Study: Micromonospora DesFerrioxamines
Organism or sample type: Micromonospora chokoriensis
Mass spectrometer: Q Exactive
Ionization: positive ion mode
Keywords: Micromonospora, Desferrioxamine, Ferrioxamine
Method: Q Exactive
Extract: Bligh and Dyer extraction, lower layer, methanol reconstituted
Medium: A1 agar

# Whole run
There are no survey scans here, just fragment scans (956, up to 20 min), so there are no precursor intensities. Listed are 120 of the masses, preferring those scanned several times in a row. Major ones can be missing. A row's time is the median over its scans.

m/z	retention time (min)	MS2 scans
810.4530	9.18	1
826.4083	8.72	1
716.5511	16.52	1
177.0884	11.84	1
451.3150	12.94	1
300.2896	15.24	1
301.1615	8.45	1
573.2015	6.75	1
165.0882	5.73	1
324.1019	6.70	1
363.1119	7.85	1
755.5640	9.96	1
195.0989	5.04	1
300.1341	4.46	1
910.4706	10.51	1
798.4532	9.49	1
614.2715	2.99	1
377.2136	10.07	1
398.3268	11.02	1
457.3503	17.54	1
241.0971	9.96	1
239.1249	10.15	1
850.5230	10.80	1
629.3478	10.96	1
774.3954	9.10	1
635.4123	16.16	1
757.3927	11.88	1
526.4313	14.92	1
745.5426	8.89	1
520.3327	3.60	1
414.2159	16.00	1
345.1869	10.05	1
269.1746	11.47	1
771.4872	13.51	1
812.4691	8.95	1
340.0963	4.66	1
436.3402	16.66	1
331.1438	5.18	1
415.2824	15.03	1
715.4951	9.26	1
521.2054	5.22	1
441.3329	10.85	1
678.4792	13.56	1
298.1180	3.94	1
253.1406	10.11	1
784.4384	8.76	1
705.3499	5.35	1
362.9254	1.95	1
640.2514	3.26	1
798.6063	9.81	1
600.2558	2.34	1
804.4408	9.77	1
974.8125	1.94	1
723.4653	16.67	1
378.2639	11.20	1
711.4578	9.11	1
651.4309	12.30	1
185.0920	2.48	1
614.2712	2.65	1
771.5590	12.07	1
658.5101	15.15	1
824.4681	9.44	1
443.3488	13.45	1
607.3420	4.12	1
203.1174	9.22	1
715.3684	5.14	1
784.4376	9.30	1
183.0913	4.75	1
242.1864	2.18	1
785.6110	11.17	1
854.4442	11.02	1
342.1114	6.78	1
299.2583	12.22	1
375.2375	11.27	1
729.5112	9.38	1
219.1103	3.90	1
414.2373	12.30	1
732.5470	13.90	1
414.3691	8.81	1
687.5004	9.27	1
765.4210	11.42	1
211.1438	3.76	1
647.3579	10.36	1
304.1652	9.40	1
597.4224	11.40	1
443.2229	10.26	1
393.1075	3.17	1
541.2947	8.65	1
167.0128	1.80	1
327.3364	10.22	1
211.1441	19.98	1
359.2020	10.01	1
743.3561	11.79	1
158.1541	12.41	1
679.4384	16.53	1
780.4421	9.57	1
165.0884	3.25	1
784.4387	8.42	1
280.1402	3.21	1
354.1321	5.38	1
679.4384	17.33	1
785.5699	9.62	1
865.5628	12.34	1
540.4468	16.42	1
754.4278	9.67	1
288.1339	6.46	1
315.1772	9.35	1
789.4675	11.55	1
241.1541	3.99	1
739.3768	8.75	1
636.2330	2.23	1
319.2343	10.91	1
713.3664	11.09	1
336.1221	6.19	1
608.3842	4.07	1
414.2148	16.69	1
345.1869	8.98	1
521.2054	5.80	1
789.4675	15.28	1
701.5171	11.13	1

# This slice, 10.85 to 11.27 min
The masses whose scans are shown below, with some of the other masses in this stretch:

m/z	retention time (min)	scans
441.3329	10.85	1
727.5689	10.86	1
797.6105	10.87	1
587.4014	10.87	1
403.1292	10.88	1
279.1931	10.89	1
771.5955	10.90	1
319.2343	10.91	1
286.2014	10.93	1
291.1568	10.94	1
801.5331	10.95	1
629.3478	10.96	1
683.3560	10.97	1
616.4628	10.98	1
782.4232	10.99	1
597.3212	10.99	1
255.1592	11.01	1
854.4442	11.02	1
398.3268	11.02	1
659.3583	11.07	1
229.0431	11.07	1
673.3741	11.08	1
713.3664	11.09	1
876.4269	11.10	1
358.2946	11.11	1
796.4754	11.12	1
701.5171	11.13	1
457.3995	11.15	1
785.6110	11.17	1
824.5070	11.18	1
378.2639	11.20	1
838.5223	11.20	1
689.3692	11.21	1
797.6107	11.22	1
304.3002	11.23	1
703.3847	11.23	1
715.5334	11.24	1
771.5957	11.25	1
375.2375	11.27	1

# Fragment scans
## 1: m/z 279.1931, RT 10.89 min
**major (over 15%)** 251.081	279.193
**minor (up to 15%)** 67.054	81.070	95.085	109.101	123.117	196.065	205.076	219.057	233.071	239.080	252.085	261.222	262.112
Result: Small ions: 109.101 C8H13+, 95.085 C7H11+, 81.070 C6H9+.

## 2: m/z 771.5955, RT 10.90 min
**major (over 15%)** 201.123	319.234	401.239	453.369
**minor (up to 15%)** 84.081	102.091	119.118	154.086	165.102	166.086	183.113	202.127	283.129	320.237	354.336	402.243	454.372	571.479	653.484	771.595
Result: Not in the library, but it fragments like a known compound (CCCCCCCCCCCCCC(=O)N(O)CCCCCNC(=O)CCC(=O)N(O)CCCCCNC(=O)CCC(=O)N(O)CCCCCN) offset by +42.0470 = +C3H6. 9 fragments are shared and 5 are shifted. Likely C40H78N6O8, observed as [M+H]+. Reads as C3H6 more (longer chain). The formula is firmer than the structure.
Peak formulas, by exact mass: 771.595 = C40H79N6O8+ precursor | 653.484 = C35H65N4O7+ | 453.369 = C26H49N2O4+ | 401.239 = C18H33N4O6+ | 354.336 = C22H44NO2+ | 283.129 = C13H19N2O5+ | 201.123 = C9H17N2O3+ | 183.113 = C9H15N2O2+ | 165.102 = C9H13N2O+

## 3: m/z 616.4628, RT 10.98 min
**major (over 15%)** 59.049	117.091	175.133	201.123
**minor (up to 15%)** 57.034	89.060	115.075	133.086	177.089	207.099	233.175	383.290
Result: Likely PPG (10), CC(O)COC(C)COC(C)COC(C)COC(C)COC(C)COC(C)COC(C)COC(C)COC(C)CO (C30H62O11, [M+NH4]+). Estimated probability 0.79.
Chance of each structure for C30H62O11 [M+NH4]+: 0.79 PPG (10), CC(O)COC(C)COC(C)COC(C)COC(C)COC(C)COC(C)COC(C)COC(C)COC(C)CO | 0.06 CC(O)COC(C)COC(C)COC(C)COC(C)COCC(C)OCC(C)OCC(C)OCC(C)OCC(C)O | 0.15 not listed
Peak formulas, by exact mass: 233.175 = C12H25O4+ | 175.133 = C9H19O3+ | 133.086 = C6H13O3+ | 117.091 = C6H13O2+ | 115.075 = C6H11O2+ | 89.060 = C4H9O2+ (piece *COC(C)CO) | 59.049 = C3H7O+ | 57.034 = C3H5O+

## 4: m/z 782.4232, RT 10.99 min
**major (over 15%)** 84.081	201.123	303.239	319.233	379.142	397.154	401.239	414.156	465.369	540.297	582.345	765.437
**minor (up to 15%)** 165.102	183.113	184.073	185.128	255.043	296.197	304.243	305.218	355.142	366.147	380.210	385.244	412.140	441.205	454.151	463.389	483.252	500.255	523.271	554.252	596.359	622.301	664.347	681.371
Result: Small ions: 165.102 C9H13N2O+, 84.081 C5H10N+.

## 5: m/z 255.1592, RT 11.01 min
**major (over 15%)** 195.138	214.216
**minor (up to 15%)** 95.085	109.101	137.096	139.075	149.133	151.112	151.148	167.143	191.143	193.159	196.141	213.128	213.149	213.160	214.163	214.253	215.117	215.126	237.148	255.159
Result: Ion C14H23O4+, likely [M+H]+ of C14H22O4; structure open. This scan alone may not settle the call. Estimated probability 0.82.
Peak formulas, by exact mass: 255.159 = C14H23O4+ precursor | 237.148 = C14H21O3+ | 213.149 = C12H21O3+ | 195.138 = C12H19O2+ | 193.159 = C13H21O+ | 191.143 = C13H19O+ | 167.143 = C11H19O+ | 151.148 = C11H19+ | 151.112 = C10H15O+ | 149.133 = C11H17+ | 139.075 = C8H11O2+ | 137.096 = C9H13O+ | 109.101 = C8H13+ | 95.085 = C7H11+

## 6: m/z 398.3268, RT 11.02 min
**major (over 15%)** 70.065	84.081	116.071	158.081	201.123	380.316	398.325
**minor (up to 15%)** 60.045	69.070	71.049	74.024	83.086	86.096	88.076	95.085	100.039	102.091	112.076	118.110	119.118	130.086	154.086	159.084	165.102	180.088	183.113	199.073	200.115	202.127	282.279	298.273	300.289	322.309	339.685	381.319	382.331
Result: Tentative composition C23H44NO4+. Estimated probability 0.63.
Peak formulas, by exact mass: 398.325 = C23H44NO4+ precursor | 380.316 = C23H42NO3+ | 282.279 = C18H36NO+ | 158.081 = C7H12NO3+ | 130.086 = C6H12NO2+ | 116.071 = C5H10NO2+ | 112.076 = C6H10NO+ | 102.091 = C5H12NO+ | 100.039 = C4H6NO2+ | 84.081 = C5H10N+ | 74.024 = C2H4NO2+ | 71.049 = C4H7O+ | 70.065 = C4H8N+

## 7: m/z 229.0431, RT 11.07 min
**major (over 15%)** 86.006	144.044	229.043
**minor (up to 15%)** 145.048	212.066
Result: Ion C12H9N2OS+, likely [M+H]+ of C12H8N2OS; structure open. Estimated probability 0.99.
Peak formulas, by exact mass: 229.043 = C12H9N2OS+ precursor | 144.044 = C9H6NO+ | 86.006 = C3H4NS+

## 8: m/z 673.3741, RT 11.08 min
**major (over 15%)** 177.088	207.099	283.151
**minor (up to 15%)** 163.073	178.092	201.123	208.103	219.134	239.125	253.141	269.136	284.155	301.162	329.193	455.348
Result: Unknown.

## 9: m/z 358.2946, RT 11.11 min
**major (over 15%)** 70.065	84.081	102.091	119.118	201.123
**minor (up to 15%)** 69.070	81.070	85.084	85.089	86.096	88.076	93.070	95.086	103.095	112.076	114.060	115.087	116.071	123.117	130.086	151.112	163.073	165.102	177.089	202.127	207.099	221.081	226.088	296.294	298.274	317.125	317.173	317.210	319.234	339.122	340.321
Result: Tentative composition C20H40NO4+. Estimated probability 0.59.
Peak formulas, by exact mass: 151.112 = C10H15O+ | 112.076 = C6H10NO+ | 102.091 = C5H12NO+ | 88.076 = C4H10NO+ | 86.096 = C5H12N+ | 84.081 = C5H10N+ | 70.065 = C4H8N+

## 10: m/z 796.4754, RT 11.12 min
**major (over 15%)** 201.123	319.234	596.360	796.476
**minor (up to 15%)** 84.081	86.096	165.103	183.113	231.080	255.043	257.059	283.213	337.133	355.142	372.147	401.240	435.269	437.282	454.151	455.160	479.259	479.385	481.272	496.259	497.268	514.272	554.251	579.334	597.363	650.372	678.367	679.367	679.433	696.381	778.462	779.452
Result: Small ions: 165.103 C9H13N2O+, 84.081 C5H10N+.

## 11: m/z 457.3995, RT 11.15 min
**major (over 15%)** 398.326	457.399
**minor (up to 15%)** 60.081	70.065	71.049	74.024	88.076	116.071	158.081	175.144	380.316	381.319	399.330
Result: Mass differences fit C3H9N to 398.326. Formula candidates: C26H53N2O4+, score 0.76. If right, neutral C26H52N2O4, [M+H]+. If C26H53N2O4+: fragment formulas: 398.326 C23H44NO4+, 380.316 C23H42NO3+, 158.081 C7H12NO3+, 116.071 C5H10NO2+, 74.024 C2H4NO2+, 71.049 C4H7O+, 70.065 C4H8N+, 60.081 C3H10N+.

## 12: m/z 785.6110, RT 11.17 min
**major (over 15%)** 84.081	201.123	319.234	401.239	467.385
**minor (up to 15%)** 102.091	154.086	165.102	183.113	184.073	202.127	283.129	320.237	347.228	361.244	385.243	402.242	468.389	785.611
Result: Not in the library, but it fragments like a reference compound (CCCCCCCCCCCCCC(=O)N(O)CCCCCNC(=O)CCC(=O)N(O)CCCCCNC(=O)CCC(=O)N(O)CCCCCN) offset by +56.0626 = +C4H8. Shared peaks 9, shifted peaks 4. Formula C41H80N6O8, [M+H]+. Most simply C4H8 more (longer chain), position undetermined. Treat the relationship as a lead only.
Peak formulas, by exact mass: 785.611 = C41H81N6O8+ precursor | 467.385 = C27H51N2O4+ | 401.239 = C18H33N4O6+ | 283.129 = C13H19N2O5+ | 201.123 = C9H17N2O3+ | 183.113 = C9H15N2O2+ | 165.102 = C9H13N2O+

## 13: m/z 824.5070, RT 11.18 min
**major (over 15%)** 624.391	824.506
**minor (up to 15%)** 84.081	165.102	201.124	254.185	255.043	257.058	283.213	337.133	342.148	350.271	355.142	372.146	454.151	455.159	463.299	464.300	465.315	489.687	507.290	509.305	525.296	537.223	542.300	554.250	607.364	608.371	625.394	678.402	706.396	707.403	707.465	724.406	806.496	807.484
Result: Mass differences fit H2O to 806.496. Small ions: 165.102 C9H13N2O+, 84.081 C5H10N+.

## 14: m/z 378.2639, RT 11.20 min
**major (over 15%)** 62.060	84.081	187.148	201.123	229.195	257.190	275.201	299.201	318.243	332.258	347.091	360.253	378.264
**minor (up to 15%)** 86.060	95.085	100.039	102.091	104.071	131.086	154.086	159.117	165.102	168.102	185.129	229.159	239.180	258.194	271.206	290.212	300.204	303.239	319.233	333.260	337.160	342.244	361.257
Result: Ion formula C22H36NO4+; adduct and structure open. Estimated probability 0.99.
Peak formulas, by exact mass: 378.264 = C22H36NO4+ precursor | 360.253 = C22H34NO3+ | 342.244 = C22H32NO2+ | 332.258 = C21H34NO2+ | 318.243 = C20H32NO2+ | 299.201 = C20H27O2+ | 290.212 = C18H28NO2+ | 275.201 = C18H27O2+ | 271.206 = C19H27O+ | 257.190 = C18H25O+ | 229.195 = C17H25+ | 229.159 = C16H21O+ | 187.148 = C14H19+ | 168.102 = C9H14NO2+ | 159.117 = C12H15+ | 154.086 = C8H12NO2+ | 131.086 = C10H11+ | 104.071 = C4H10NO2+ | 102.091 = C5H12NO+ | 100.039 = C4H6NO2+ | 95.085 = C7H11+ | 86.060 = C4H8NO+ | 84.081 = C5H10N+ | 62.060 = C2H8NO+

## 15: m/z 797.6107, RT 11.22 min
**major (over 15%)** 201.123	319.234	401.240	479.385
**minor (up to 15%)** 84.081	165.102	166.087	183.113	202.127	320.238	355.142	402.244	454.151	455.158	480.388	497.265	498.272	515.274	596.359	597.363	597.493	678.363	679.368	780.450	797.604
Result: Level 3: related to the [M+H]+ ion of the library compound, CCCCCCCCCCCCCC(=O)N(O)CCCCCNC(=O)CCC(=O)N(O)CCCCCNC(=O)CCC(=O)N(O)CCCCCN, with +C5H8 (+68.0626 Da). (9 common, 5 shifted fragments) Likely C42H80N6O8, observed as [M+H]+. The link is tentative.
Peak formulas, by exact mass: 797.604 = C42H81N6O8+ precursor | 479.385 = C28H51N2O4+ | 401.240 = C18H33N4O6+ | 201.123 = C9H17N2O3+ | 183.113 = C9H15N2O2+ | 165.102 = C9H13N2O+

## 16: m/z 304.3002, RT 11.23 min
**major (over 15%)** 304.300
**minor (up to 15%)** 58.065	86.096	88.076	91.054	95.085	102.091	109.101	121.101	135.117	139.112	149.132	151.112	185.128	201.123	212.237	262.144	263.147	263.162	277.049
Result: Ion formula C21H38N+; adduct and structure open. Estimated probability 0.97. Likely class: Benzene and substituted derivatives.
Peak formulas, by exact mass: 304.300 = C21H38N+ precursor | 212.237 = C14H30N+ | 149.132 = C11H17+ | 135.117 = C10H15+ | 121.101 = C9H13+ | 109.101 = C8H13+ | 95.085 = C7H11+ | 91.054 = C7H7+ | 86.096 = C5H12N+ | 58.065 = C3H8N+

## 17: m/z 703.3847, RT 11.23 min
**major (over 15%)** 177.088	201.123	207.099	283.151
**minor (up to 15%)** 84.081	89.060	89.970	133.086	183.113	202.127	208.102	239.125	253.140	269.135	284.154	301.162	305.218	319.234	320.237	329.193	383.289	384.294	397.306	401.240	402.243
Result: Small ions: 89.060 C4H9O2+, 84.081 C5H10N+.

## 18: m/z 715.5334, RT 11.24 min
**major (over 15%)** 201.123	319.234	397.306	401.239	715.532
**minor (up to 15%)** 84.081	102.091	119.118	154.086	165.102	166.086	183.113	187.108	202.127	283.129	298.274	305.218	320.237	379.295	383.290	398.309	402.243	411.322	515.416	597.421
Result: [M+H]+ of C36H70N6O8; a weak lead is CCCCCCCCCCCCC(=O)N(O)CCCCCNC(=O)CCC(=O)N(O)CCCCCNC(=O)CCC(=O)N(O)CCCCCN or something close to it. Estimated probability 0.52. Likely class: Fatty Acyls.
Chance of each structure for C36H70N6O8 [M+H]+: 0.31 CCCCCCCCCCCCC(=O)N(O)CCCCCNC(=O)CCC(=O)N(O)CCCCCNC(=O)CCC(=O)N(O)CCCCCN | 0.29 CC(C)CCCCCCCCCC(=O)N(O)CCCCCNC(=O)CCC(=O)N(O)CCCCCNC(=O)CCC(=O)N(O)CCCCCN | 0.40 not listed
Peak formulas, by exact mass: 715.532 = C36H71N6O8+ precursor | 597.421 = C31H57N4O7+ | 515.416 = C27H55N4O5+ | 411.322 = C23H43N2O4+ | 401.239 = C18H33N4O6+ | 397.306 = C22H41N2O4+ | 319.234 = C14H31N4O4+ | 305.218 = C13H29N4O4+ | 201.123 = C9H17N2O3+ | 183.113 = C9H15N2O2+ | 84.081 = C5H10N+

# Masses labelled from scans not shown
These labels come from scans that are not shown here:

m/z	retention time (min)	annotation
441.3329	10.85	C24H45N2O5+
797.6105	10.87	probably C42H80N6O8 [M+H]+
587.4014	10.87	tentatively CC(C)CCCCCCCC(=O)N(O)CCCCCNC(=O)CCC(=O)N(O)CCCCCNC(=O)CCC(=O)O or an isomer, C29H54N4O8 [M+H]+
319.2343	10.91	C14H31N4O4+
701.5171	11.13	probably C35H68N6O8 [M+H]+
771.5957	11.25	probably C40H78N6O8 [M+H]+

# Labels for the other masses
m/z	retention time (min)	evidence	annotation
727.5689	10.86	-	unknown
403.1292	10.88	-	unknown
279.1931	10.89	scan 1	unknown
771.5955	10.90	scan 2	probably C40H78N6O8 [M+H]+
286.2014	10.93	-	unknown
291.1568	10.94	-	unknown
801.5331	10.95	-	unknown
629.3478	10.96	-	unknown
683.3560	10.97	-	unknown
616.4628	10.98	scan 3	likely PPG (10), C30H62O11 [M+NH4]+, usually a lab contaminant
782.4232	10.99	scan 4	unknown
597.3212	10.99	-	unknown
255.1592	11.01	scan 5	probably C14H22O4 [M+H]+
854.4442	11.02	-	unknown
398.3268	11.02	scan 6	tentatively C23H44NO4+
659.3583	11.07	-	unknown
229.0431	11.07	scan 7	probably C12H8N2OS [M+H]+
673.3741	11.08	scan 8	unknown
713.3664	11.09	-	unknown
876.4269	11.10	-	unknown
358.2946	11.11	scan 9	tentatively C20H40NO4+
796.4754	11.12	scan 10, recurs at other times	unknown (perhaps background, or a peak's tail)
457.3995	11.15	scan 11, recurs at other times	unknown (perhaps background, or a peak's tail)
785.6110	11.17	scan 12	probably C41H80N6O8 [M+H]+
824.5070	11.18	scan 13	unknown
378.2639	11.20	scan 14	C22H36NO4+
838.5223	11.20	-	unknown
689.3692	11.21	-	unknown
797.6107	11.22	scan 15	probably C42H80N6O8 [M+H]+
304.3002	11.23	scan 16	C21H38N+
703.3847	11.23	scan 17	unknown
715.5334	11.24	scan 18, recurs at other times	tentatively CCCCCCCCCCCCC(=O)N(O)CCCCCNC(=O)CCC(=O)N(O)CCCCCNC(=O)CCC(=O)N(O)CCCCCN or an isomer, C36H70N6O8 [M+H]+ (perhaps background, or a peak's tail)
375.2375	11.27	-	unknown